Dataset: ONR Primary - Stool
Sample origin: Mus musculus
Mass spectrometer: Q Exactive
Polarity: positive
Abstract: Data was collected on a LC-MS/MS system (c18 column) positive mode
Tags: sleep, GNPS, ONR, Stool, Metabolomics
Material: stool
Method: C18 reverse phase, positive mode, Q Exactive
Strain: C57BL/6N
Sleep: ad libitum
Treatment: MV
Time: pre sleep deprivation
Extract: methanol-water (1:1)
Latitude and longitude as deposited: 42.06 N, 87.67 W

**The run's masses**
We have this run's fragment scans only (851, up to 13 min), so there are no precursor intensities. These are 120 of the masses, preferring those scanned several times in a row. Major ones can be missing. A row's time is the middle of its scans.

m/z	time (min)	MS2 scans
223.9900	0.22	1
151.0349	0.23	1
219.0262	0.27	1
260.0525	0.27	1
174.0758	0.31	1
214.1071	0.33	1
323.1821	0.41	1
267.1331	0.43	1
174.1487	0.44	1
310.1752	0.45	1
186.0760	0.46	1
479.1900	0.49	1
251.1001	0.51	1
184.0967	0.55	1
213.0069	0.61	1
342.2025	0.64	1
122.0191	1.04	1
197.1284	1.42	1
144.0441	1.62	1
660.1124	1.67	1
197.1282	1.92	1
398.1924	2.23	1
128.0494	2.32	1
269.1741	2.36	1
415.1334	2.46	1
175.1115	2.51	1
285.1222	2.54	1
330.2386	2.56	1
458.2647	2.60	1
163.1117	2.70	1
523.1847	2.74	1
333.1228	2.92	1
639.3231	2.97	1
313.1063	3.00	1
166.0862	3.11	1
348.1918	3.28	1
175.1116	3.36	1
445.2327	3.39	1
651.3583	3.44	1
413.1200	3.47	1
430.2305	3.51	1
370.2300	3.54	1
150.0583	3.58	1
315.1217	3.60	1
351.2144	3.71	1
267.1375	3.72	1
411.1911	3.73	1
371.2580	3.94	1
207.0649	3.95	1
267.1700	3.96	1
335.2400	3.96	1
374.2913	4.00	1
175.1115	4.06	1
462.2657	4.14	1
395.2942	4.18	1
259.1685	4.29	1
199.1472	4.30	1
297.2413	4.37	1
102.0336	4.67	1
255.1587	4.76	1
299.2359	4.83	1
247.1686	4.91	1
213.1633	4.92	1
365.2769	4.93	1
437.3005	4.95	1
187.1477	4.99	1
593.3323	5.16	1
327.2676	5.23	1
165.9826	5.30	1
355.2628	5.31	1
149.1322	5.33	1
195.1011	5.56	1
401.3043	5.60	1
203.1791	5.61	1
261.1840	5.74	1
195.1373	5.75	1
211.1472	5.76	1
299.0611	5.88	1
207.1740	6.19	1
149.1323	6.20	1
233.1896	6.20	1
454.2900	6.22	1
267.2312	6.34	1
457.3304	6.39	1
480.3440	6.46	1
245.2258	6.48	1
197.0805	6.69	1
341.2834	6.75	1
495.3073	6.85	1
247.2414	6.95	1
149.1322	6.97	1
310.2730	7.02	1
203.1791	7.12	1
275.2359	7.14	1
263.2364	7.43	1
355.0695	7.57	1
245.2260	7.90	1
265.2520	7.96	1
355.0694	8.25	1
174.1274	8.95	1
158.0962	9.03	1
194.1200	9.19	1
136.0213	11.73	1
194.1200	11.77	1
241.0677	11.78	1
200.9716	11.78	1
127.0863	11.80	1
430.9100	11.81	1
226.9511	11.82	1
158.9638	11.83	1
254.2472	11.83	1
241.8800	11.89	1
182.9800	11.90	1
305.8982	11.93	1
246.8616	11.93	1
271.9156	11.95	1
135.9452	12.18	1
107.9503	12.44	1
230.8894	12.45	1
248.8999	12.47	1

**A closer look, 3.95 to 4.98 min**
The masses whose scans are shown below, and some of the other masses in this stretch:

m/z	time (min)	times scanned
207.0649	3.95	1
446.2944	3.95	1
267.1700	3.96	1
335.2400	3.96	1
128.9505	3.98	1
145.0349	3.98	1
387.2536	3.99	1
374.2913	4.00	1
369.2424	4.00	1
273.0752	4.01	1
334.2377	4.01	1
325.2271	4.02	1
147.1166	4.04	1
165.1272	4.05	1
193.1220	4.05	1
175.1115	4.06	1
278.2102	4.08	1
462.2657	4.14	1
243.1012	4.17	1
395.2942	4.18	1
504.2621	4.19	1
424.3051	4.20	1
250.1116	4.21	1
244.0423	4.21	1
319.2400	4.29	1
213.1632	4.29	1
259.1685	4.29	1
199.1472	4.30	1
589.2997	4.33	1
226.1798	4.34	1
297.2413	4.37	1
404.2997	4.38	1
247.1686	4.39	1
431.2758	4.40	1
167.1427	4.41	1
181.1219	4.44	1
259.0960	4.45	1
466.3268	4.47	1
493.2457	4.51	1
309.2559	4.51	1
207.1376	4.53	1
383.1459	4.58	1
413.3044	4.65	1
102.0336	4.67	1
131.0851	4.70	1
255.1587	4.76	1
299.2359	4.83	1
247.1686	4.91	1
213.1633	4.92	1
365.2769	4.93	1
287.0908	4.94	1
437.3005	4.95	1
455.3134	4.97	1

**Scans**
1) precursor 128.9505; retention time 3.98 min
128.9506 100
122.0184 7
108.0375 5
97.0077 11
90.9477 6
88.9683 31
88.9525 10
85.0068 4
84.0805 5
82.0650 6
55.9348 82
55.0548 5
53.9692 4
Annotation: Likely inorganic or metal-containing ion. (p = 0.80)

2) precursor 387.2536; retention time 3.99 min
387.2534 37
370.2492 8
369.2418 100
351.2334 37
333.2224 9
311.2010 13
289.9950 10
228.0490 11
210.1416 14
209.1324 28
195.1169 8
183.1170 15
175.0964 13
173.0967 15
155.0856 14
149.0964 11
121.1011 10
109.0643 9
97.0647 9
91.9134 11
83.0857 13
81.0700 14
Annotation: Best ion formula, uncertain: C24H35O4+. This scan alone may not settle the call. (p = 0.89).
Fragment ions:
  81.0700 C6H9+
  83.0857 C6H11+
  97.0647 C6H9O+
  109.0643 C7H9O+
  121.1011 C9H13+
  149.0964 C10H13O+
  155.0856 C12H11+
  173.0967 C12H13O+
  175.0964 C8H15O4+
  183.1170 C14H15+
  195.1169 C15H15+
  209.1324 C16H17+
  311.2010 C21H27O2+
  333.2224 C24H29O+
  369.2418 C24H33O3+
  387.2534 precursor
Structure candidates, most likely first:
  3,12-Dioxo-5beta-chol-14-en-24-oic Acid, CC(CCC(=O)O)C1CC=C2C3CCC4CC(=O)CCC4(C)C3CC(=O)C21C as [M+H]+: 6%
  1,7-Dioxo-5beta-chol-2-en-24-oic acid, CC(CCC(=O)O)C1CCC2C3C(=O)CC4CC=CC(=O)C4(C)C3CCC12C as [M+H]+: 3%
  7alpha,12alpha-dihydroxy-3-oxochol-4-en-24-oate, CC(CCC(=O)O)C1CCC2C3C(O)CC4=CC(=O)CCC4(C)C3CC(O)C12C as [M+H-H2O]+: 3%
  none of these: 88%

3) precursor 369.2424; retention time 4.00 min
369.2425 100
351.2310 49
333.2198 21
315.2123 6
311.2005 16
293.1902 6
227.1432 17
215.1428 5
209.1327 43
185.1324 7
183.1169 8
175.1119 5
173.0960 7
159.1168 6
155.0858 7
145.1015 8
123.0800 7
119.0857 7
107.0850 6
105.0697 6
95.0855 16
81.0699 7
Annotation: Composition C24H33O3+; not identified further. (p = 1.00).
Fragment ions:
  81.0699 C6H9+
  95.0855 C7H11+
  105.0697 C8H9+
  107.0850 C8H11+
  119.0857 C9H11+
  123.0800 C8H11O+
  145.1015 C11H13+
  155.0858 C12H11+
  159.1168 C12H15+
  173.0960 C12H13O+
  175.1119 C12H15O+
  183.1169 C14H15+
  185.1324 C14H17+
  209.1327 C16H17+
  215.1428 C15H19O+
  227.1432 C16H19O+
  293.1902 C21H25O+
  311.2005 C21H27O2+
  333.2198 C24H29O+
  351.2310 C24H31O2+
  369.2425 precursor

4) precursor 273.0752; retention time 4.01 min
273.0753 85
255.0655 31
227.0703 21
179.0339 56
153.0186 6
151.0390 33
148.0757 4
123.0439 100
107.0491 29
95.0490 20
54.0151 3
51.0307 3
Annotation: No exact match. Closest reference: Dihydrodaidzein, O=C1c2ccc(O)cc2OCC1c1ccc(O)cc1 ([M+H]+ 257.0808), shifted by +15.9949 (+O). 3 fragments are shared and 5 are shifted. Formula C15H12O5, [M+H]+. Most simply an extra oxygen (hydroxylated or oxidized form), position undetermined. The formula is firmer than the structure.
Fragment ions:
  95.0490 C6H7O+
  107.0491 C7H7O+
  123.0439 C7H7O2+
  151.0390 C8H7O3+
  153.0186 C7H5O4+
  179.0339 C9H7O4+
  227.0703 C14H11O3+
  255.0655 C15H11O4+
  273.0753 precursor

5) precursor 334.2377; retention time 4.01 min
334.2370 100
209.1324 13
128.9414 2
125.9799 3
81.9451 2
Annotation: Composition C20H32NO3+; not identified further. This scan alone may not settle the call.

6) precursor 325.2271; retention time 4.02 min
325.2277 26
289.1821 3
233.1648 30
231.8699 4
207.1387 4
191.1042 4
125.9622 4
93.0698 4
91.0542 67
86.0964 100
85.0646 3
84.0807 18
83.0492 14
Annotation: Composition C21H29N2O+; not identified further. (p = 1.00).
Fragment ions:
  83.0492 C5H7O+
  84.0807 C5H10N+
  86.0964 C5H12N+
  91.0542 C7H7+
  93.0698 C7H9+
  233.1648 C14H21N2O+
  325.2277 precursor

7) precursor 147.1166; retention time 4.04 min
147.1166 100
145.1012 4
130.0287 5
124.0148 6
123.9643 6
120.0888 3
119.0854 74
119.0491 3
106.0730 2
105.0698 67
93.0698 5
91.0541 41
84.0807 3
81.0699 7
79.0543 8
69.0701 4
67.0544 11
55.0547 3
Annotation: Composition C11H15+; not identified further. (p = 1.00).
Fragment ions:
  55.0547 C4H7+
  67.0544 C5H7+
  69.0701 C5H9+
  79.0543 C6H7+
  81.0699 C6H9+
  91.0541 C7H7+
  93.0698 C7H9+
  105.0698 C8H9+
  119.0854 C9H11+
  147.1166 precursor

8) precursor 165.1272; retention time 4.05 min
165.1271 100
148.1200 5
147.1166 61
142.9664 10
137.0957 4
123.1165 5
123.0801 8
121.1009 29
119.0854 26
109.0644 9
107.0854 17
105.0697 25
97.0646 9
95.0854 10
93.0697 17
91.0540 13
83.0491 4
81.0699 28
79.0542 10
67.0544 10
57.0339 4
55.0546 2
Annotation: Composition C11H17O+; not identified further. (p = 1.00).
Fragment ions:
  57.0339 C3H5O+
  67.0544 C5H7+
  79.0542 C6H7+
  81.0699 C6H9+
  83.0491 C5H7O+
  91.0540 C7H7+
  93.0697 C7H9+
  95.0854 C7H11+
  97.0646 C6H9O+
  105.0697 C8H9+
  107.0854 C8H11+
  109.0644 C7H9O+
  119.0854 C9H11+
  121.1009 C9H13+
  123.0801 C8H11O+
  123.1165 C9H15+
  137.0957 C9H13O+
  147.1166 C11H15+
  165.1271 precursor

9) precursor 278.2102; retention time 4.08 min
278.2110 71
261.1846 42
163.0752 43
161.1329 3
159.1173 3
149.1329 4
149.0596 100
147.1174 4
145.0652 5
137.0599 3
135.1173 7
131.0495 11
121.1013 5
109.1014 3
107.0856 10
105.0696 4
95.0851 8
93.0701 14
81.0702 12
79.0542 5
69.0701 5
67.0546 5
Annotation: Composition C17H28NO2+; not identified further. (p = 0.99).
Fragment ions:
  67.0546 C5H7+
  69.0701 C5H9+
  79.0542 C6H7+
  81.0702 C6H9+
  93.0701 C7H9+
  95.0851 C7H11+
  107.0856 C8H11+
  121.1013 C9H13+
  131.0495 C9H7O+
  135.1173 C10H15+
  145.0652 C10H9O+
  147.1174 C11H15+
  149.0596 C9H9O2+
  163.0752 C10H11O2+
  261.1846 C17H25O2+
  278.2110 precursor

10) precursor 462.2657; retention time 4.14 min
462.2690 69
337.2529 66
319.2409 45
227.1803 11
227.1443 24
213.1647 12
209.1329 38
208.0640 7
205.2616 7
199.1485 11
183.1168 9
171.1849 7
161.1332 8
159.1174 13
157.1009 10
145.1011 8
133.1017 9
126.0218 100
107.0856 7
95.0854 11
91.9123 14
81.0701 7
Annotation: Best ion formula, uncertain: C26H40NO4S+. (p = 0.64).
Fragment ions:
  81.0701 C6H9+
  95.0854 C7H11+
  107.0856 C8H11+
  126.0218 C2H8NO3S+
  133.1017 C10H13+
  145.1011 C11H13+
  157.1009 C12H13+
  159.1174 C12H15+
  161.1332 C12H17+
  183.1168 C14H15+
  199.1485 C15H19+
  208.0640 C7H14NO4S+
  209.1329 C16H17+
  319.2409 C24H31+
  337.2529 C24H33O+
  462.2690 precursor

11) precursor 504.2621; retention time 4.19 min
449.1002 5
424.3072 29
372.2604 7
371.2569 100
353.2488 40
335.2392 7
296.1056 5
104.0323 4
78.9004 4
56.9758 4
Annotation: Best ion formula, uncertain: C24H42NO8S+. Much of the strong signal is not assigned to this ion.

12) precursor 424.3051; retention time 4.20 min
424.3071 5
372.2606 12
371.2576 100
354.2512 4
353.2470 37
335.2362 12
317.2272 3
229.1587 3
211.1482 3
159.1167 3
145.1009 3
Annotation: [M+NH4]+ of C24H38O5; probably 3-Dehydrocholic acid, CC(CCC(=O)O)C1CCC2C3C(O)CC4CC(=O)CCC4(C)C3CC(O)C12C or a near isomer. (p = 0.88).
Fragment ions:
  335.2362 C24H31O+
  353.2470 C24H33O2+
  371.2576 C24H35O3+
  424.3071 precursor
Structure candidates for C24H38O5 [M+NH4]+, most likely first:
  3-Dehydrocholic acid, CC(CCC(=O)O)C1CCC2C3C(O)CC4CC(=O)CCC4(C)C3CC(O)C12C: 39%
  none of these: 61%

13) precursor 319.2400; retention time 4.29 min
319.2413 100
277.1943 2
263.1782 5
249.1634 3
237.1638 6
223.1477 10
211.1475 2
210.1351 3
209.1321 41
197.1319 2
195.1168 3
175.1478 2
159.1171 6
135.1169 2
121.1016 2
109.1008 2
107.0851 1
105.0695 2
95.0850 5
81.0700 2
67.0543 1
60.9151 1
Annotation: Best ion formula, uncertain: C24H31+. This scan alone may not settle the call. (p = 0.65).
Fragment ions:
  81.0700 C6H9+
  95.0850 C7H11+
  105.0695 C8H9+
  109.1008 C8H13+
  121.1016 C9H13+
  135.1169 C10H15+
  159.1171 C12H15+
  175.1478 C13H19+
  195.1168 C15H15+
  209.1321 C16H17+
  211.1475 C16H19+
  223.1477 C17H19+
  237.1638 C18H21+
  249.1634 C19H21+
  263.1782 C20H23+
  319.2413 precursor

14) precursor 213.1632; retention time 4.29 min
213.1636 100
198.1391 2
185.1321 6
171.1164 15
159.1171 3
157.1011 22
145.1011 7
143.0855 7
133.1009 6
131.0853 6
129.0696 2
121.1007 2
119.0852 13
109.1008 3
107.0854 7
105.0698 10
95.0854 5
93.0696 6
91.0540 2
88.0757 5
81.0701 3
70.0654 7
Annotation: Precursor loses C2H4 to 185.1321, C3H6 to 171.1164, C4H8 to 157.1011, C5H8 to 145.1011. Fragments with one fitting formula: 171.1164 C13H15+, 159.1171 C12H15+, 157.1011 C12H13+, 145.1011 C11H13+, 143.0855 C11H11+, 133.1009 C10H13+, 131.0853 C10H11+, 129.0696 C10H9+, 121.1007 C9H13+, 119.0852 C9H11+, 109.1008 C8H13+, 107.0854 C8H11+, 105.0698 C8H9+, 95.0854 C7H11+, 93.0696 C7H9+, 91.0540 C7H7+, 81.0701 C6H9+.

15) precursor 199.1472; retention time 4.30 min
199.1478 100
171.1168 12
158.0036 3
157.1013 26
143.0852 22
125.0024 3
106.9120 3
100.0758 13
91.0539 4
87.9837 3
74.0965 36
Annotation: Composition C15H19+; not identified further. (p = 1.00).
Fragment ions:
  91.0539 C7H7+
  143.0852 C11H11+
  157.1013 C12H13+
  171.1168 C13H15+
  199.1478 precursor

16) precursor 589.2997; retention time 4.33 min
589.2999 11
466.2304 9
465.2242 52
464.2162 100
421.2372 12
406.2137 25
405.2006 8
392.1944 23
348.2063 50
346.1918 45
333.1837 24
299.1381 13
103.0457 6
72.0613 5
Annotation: Ion C33H41N4O6+, likely [M+H]+ of C33H40N4O6; structure open. (p = 0.83).
Fragment ions:
  299.1381 C17H19N2O3+
  333.1837 C23H25O2+
  346.1918 C22H24N3O+
  348.2063 C22H26N3O+
  392.1944 C20H28N2O6+•
  405.2006 C21H29N2O6+
  464.2162 C26H30N3O5+
  465.2242 C26H31N3O5+•
  589.2999 precursor
Structure candidates for C33H40N4O6 [M+H]+, most likely first:
  CC=C1C(=CC2=NC(=Cc3[nH]c(CC4NC(=O)C(CC)=C4C)c(C)c3CCC(=O)O)C(CCC(=O)O)=C2C)NC(=O)C1C (in silico): 10%
  none of these: 90%

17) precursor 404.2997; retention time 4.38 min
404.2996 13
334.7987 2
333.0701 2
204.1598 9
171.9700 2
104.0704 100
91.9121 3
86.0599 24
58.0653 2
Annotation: Best ion formula, uncertain: C21H42NO6+. Another ion of the same compound would help confirm this. (p = 0.62).
Fragment ions:
  204.1598 C10H22NO3+
  404.2996 precursor

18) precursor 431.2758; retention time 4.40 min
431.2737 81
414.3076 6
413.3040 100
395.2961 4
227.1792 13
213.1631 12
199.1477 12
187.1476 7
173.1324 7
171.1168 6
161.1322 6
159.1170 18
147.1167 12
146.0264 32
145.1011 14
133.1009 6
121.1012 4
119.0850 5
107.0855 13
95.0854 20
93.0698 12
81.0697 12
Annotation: Fragments with one fitting formula: 173.1324 C13H17+, 171.1168 C13H15+, 161.1322 C12H17+, 159.1170 C12H15+, 147.1167 C11H15+, 145.1011 C11H13+, 133.1009 C10H13+, 107.0855 C8H11+, 95.0854 C7H11+, 93.0698 C7H9+, 81.0697 C6H9+.

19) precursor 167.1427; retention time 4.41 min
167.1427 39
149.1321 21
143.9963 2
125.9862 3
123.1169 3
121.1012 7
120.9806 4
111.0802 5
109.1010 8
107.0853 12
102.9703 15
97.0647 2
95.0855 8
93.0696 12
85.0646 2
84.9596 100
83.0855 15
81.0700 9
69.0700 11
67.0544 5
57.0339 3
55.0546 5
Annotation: Composition C11H19O+; not identified further.

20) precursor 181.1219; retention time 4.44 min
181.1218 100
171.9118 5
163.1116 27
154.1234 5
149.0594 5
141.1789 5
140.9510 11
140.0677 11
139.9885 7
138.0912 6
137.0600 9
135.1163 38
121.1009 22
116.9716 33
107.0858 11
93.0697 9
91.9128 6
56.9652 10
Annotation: Composition C11H17O2+; not identified further. This scan alone may not settle the call. (p = 0.97).
Fragment ions:
  93.0697 C7H9+
  107.0858 C8H11+
  121.1009 C9H13+
  135.1163 C10H15+
  137.0600 C8H9O2+
  163.1116 C11H15O+
  181.1218 precursor
Structure candidates for C11H16O2 [M+H]+, most likely first:
  Dihydroactinidiolide, CC1(C)CCCC2(C)OC(=O)C=C12: 6%
  O=C1CC2CCCC3CCCC32O1: 5%
  5,6,7a-trimethyl-3,3a,4,7-tetrahydro-1-benzofuran-2-one, CC1=C(C)CC2(C)OC(=O)CC2C1: 3%
  none of these: 86%

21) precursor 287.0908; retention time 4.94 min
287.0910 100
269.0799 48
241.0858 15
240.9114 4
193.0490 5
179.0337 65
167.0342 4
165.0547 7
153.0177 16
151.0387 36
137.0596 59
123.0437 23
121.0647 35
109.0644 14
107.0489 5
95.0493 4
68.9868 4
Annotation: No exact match. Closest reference: 1-(2,4-dihydroxy-5-methylphenyl)-2-(4-methylphenoxy)ethanone, Cc1ccc(OCC(=O)c2cc(C)c(O)cc2O)cc1 ([M+H]+ 273.1121), shifted by +13.9793 (+O -H2). 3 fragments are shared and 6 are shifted. That gives C16H14O5 ([M+H]+). The scaffold is a hypothesis.
Fragment ions:
  95.0493 C6H7O+
  107.0489 C7H7O+
  109.0644 C7H9O+
  121.0647 C8H9O+
  123.0437 C7H7O2+
  137.0596 C8H9O2+
  151.0387 C8H7O3+
  165.0547 C9H9O3+
  179.0337 C9H7O4+
  241.0858 C15H13O3+
  269.0799 C16H13O4+
  287.0910 precursor

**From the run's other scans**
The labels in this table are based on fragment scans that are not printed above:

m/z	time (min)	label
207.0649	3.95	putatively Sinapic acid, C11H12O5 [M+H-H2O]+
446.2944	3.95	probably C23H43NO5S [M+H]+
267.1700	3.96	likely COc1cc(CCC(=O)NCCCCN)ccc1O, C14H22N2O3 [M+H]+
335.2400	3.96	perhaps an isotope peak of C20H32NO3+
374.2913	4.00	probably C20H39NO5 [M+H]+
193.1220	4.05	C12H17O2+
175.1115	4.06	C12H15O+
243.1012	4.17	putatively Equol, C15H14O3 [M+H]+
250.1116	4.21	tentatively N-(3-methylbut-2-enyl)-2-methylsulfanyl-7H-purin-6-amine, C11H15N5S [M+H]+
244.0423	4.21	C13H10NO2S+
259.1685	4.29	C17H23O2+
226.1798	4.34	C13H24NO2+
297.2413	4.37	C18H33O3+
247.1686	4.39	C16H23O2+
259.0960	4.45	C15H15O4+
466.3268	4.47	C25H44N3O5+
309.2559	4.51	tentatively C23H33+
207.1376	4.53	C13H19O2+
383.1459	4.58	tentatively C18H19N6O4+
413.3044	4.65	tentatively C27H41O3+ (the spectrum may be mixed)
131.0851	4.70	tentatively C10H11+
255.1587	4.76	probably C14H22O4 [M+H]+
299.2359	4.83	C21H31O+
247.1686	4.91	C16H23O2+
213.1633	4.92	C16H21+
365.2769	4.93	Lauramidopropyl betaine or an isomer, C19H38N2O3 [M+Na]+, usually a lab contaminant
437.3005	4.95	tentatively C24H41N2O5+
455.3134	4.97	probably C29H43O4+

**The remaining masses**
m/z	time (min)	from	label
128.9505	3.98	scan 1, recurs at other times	probably an inorganic or metal-containing ion (perhaps background, or a peak's tail)
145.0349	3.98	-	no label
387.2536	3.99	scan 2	tentatively C24H35O4+
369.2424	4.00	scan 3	C24H33O3+
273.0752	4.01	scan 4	probably C15H12O5 [M+H]+
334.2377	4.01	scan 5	probably C20H32NO3+
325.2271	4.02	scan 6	C21H29N2O+
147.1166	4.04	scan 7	C11H15+
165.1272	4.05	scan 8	C11H17O+
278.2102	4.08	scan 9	C17H28NO2+
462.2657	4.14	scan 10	tentatively C26H40NO4S+
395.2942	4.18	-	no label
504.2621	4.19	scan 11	tentatively C24H42NO8S+ (the spectrum may be mixed)
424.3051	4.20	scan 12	likely 3-Dehydrocholic acid or an isomer, C24H38O5 [M+NH4]+
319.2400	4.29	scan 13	tentatively C24H31+
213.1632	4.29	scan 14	no label
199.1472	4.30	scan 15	C15H19+
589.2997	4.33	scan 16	probably C33H40N4O6 [M+H]+
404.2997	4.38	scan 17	tentatively C21H42NO6+
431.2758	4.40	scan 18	no label
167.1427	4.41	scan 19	probably C11H19O+
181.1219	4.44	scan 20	probably C11H17O2+
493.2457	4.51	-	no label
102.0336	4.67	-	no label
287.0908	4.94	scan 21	probably C16H14O5 [M+H]+